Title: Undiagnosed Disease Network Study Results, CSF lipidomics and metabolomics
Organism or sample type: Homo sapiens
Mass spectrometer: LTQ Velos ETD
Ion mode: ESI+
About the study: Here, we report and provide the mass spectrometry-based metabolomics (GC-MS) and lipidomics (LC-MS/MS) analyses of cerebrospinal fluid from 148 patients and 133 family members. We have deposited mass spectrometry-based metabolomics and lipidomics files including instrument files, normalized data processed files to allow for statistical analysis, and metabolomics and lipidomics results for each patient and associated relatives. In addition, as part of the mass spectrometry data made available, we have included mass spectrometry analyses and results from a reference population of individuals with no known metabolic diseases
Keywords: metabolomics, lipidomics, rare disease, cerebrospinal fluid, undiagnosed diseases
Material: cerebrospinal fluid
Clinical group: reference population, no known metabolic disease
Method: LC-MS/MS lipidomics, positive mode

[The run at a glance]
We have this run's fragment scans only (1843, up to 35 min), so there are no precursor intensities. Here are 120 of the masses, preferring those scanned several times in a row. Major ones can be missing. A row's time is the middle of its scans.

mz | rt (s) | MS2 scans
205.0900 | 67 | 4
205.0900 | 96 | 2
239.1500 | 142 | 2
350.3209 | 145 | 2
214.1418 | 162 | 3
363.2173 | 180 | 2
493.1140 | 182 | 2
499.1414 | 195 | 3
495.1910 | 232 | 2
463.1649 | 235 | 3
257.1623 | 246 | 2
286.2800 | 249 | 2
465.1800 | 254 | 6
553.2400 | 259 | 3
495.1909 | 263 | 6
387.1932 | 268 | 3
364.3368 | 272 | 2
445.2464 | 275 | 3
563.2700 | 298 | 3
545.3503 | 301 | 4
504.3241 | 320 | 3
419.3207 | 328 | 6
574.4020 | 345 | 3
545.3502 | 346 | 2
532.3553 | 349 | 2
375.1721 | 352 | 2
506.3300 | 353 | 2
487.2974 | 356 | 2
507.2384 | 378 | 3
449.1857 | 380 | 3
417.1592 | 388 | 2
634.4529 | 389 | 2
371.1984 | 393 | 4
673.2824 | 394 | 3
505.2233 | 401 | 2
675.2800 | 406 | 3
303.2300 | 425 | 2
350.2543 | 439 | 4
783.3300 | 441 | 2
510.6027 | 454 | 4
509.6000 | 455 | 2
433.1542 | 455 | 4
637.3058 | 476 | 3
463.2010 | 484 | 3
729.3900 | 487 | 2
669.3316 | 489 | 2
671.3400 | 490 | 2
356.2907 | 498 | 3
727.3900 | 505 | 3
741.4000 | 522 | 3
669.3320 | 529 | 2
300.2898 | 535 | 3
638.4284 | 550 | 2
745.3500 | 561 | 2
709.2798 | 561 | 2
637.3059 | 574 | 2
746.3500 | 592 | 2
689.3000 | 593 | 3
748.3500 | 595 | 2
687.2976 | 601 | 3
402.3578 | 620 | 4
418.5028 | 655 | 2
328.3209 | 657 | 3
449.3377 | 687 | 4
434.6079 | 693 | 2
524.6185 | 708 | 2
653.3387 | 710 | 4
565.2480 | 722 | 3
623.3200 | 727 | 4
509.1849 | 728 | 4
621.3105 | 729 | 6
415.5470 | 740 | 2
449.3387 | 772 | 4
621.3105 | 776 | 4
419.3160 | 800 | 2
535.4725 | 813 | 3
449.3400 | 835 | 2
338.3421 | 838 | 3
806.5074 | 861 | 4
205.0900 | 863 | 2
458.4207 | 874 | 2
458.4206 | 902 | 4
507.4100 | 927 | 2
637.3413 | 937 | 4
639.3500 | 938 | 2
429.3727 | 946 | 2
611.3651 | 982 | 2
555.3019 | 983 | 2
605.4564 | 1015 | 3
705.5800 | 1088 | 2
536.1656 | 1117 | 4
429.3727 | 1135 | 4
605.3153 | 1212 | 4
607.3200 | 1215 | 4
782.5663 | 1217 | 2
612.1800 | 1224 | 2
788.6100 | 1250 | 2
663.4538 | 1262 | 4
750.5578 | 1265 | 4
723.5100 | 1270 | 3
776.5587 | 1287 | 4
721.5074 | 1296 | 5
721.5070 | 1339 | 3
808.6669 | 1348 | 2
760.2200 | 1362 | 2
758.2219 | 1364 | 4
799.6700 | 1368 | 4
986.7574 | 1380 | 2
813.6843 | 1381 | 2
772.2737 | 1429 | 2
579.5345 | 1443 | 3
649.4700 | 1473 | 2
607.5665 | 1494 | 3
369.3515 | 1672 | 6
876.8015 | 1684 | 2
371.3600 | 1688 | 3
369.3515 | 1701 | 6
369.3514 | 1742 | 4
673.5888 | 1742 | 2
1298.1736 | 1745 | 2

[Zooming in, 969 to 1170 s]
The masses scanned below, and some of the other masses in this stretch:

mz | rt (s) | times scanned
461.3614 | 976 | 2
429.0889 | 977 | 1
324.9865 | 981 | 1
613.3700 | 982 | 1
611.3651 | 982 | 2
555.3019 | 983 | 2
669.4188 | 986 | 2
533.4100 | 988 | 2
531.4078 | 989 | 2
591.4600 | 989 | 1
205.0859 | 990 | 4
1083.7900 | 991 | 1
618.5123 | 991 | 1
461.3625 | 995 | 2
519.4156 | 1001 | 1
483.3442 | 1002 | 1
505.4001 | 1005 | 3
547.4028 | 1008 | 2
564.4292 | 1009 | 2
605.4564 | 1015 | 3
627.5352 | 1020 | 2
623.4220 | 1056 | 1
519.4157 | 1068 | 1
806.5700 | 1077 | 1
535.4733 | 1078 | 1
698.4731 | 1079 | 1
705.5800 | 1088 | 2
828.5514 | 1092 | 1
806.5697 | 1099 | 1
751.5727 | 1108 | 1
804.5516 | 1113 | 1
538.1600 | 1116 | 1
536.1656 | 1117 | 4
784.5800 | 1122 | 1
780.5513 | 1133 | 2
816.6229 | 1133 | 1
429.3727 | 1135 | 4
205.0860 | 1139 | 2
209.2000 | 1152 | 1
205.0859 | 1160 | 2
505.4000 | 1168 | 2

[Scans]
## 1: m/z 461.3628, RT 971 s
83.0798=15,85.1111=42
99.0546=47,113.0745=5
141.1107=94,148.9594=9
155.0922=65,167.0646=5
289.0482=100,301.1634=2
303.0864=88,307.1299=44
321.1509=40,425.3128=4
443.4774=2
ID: Composition C29H49O4+; not identified further. A better scan would help confirm this. Much of the strong signal is not assigned to this ion.

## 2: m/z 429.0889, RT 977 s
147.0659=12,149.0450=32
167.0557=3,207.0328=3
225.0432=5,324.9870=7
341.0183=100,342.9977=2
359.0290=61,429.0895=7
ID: Reads as siloxane background ion. Estimated probability 0.95.

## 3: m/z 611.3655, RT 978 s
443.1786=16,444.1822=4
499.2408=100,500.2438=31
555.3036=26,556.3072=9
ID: Tentative composition C40H52O3P+. Estimated probability 0.66. Class: Benzene and substituted derivatives.
Fragment ions: 443.1786 C28H28O3P+ | 499.2408 C32H36O3P+ | 555.3036 C36H44O3P+ (C4H8 lost)
Candidates for C40H51O3P [M+H]+, with the chance of each: 0.10 CC(C)(C)c1ccc(OP(Oc2ccc(-c3ccccc3)cc2)Oc2ccc(C(C)(C)C)cc2C(C)(C)C)c(C(C)(C)C)c1 (in silico) | 0.90 none of these

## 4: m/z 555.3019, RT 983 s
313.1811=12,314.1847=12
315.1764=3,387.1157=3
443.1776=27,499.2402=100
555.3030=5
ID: C36H44O3P+; most likely C36H43O3P as [M+H]+. No structure assigned. Estimated probability 0.83. Class: Benzene and substituted derivatives.
Fragment ions: 443.1776 C28H28O3P+ | 499.2402 C32H36O3P+ (C4H8 lost) | 555.3030 C36H44O3P+ precursor

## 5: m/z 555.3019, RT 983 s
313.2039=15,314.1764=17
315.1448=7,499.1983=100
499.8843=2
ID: Composition C36H44O3P+; not identified further. A better scan would help confirm this. Much of the strong signal is not assigned to this ion.

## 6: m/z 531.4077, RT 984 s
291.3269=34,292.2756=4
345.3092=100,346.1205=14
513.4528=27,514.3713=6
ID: Tentative composition C30H59O5S+. A better scan would help confirm this. Much of the strong signal is not assigned to this ion.

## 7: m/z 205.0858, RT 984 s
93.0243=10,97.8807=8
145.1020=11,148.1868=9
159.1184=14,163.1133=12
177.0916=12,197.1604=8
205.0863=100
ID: Tentative composition C12H13O3+. A better scan would help confirm this.

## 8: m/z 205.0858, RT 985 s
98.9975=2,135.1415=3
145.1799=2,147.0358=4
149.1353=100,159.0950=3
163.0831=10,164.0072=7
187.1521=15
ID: Tentative composition C12H13O3+. A better scan would help confirm this. Much of the strong signal is not assigned to this ion.

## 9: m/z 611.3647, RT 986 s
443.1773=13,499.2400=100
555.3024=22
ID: Tentative composition C40H52O3P+. Estimated probability 0.66. Class: Benzene and substituted derivatives.
Fragment ions: 443.1773 C28H28O3P+ | 499.2400 C32H36O3P+ | 555.3024 C36H44O3P+ (C4H8 lost)
Candidates for C40H51O3P [M+H]+, with the chance of each: 0.10 CC(C)(C)c1ccc(OP(Oc2ccc(-c3ccccc3)cc2)Oc2ccc(C(C)(C)C)cc2C(C)(C)C)c(C(C)(C)C)c1 (in silico) | 0.90 none of these

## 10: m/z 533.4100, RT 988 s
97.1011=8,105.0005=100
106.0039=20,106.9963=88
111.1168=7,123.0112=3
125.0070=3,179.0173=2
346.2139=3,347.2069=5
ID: Small ions: 111.1168 C8H15+, 97.1011 C7H13+.

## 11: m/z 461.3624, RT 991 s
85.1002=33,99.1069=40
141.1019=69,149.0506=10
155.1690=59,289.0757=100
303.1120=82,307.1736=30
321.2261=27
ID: Tentative composition C29H49O4+. A better scan would help confirm this. Much of the strong signal is not assigned to this ion.

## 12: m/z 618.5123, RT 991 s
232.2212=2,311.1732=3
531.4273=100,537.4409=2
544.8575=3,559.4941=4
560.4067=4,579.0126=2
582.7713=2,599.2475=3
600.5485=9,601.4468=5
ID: Formula candidates: C38H68NO5+ 0.15.

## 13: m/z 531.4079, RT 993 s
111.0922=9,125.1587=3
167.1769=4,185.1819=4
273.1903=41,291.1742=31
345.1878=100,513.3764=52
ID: Tentative composition C30H59O5S+. A better scan would help confirm this. Much of the strong signal is not assigned to this ion.

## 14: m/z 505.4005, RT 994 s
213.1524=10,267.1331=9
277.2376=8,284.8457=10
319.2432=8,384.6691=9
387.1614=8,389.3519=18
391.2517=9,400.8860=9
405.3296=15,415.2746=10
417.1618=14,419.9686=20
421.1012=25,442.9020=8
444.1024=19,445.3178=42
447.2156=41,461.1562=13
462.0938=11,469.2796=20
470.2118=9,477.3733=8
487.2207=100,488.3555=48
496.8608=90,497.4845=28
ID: Tentative composition C30H53N2O4+. A better scan would help confirm this. Much of the strong signal is not assigned to this ion.

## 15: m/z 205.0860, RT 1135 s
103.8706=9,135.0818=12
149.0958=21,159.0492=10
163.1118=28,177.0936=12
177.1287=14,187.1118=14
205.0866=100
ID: Tentative composition C12H13O3+. A better scan would help confirm this.

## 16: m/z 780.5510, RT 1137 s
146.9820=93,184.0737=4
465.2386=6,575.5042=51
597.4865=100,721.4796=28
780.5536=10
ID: C42H80NNaO8P+; most likely C42H80NO8P as [M+Na]+. No structure assigned. Estimated probability 0.83. Class: Glycerophospholipids.
Fragment ions: 146.9820 C2H5NaO4P+ | 465.2386 C23H39NaO6P+ | 721.4796 C39H71NaO8P+ (C3H9N lost) | 780.5536 C42H80NNaO8P+ precursor

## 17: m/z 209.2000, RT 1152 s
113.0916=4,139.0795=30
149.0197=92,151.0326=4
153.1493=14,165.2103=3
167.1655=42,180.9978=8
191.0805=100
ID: Tentative composition C13H25N2+. A better scan would help confirm this. Much of the strong signal is not assigned to this ion.

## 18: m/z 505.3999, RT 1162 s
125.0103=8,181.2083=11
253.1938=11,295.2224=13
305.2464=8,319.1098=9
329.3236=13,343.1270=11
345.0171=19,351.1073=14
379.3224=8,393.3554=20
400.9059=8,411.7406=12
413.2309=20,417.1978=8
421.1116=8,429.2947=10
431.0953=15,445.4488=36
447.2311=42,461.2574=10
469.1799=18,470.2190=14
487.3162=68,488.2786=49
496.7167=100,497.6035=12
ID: Tentative composition C30H53N2O4+. A better scan would help confirm this.

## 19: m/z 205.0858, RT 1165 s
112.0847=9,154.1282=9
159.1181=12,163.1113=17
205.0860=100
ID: Tentative composition C12H13O3+. A better scan would help confirm this.

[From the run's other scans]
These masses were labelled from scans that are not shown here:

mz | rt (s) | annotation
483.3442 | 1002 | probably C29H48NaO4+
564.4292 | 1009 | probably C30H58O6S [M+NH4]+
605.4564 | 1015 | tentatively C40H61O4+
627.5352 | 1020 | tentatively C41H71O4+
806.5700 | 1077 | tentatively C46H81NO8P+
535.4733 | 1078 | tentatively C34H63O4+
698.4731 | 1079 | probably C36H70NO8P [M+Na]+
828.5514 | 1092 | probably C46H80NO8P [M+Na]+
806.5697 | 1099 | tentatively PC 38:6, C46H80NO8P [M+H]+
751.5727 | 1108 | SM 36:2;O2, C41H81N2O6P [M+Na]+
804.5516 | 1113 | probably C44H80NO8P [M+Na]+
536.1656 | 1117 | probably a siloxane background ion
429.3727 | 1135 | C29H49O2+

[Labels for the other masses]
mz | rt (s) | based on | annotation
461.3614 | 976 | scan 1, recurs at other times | probably C29H49O4+ (the spectrum may be mixed) (perhaps background, or a peak's tail)
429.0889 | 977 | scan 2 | probably a siloxane background ion
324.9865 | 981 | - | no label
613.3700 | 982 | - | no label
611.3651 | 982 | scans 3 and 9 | tentatively C40H52O3P+
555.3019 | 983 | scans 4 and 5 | probably C36H43O3P [M+H]+
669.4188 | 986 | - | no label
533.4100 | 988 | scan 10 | no label
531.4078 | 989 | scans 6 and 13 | tentatively C30H59O5S+ (the spectrum may be mixed)
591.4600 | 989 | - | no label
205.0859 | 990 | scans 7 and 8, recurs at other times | tentatively C12H13O3+ (perhaps background, or a peak's tail)
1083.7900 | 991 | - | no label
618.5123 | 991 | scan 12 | no label
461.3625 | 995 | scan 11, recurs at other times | tentatively C29H49O4+ (the spectrum may be mixed) (perhaps background, or a peak's tail)
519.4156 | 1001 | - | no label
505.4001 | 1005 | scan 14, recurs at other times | tentatively C30H53N2O4+ (the spectrum may be mixed) (perhaps background, or a peak's tail)
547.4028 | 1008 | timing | probably [M+H]+ of the molecule that gives 564.4292 (C30H58O6S)
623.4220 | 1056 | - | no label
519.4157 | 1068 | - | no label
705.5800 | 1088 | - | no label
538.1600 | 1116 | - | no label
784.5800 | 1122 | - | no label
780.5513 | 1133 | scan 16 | probably C42H80NO8P [M+Na]+
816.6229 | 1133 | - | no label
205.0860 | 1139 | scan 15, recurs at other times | tentatively C12H13O3+ (perhaps background, or a peak's tail)
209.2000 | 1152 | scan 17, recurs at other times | tentatively C13H25N2+ (the spectrum may be mixed) (perhaps background, or a peak's tail)
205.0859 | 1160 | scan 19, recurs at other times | tentatively C12H13O3+ (perhaps background, or a peak's tail)
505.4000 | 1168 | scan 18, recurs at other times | tentatively C30H53N2O4+ (perhaps background, or a peak's tail)

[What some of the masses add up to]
- At 1009 s, 2 masses probably come from one molecule, C30H58O6S: 564.4292 [M+NH4]+ and 547.4028 [M+H]+.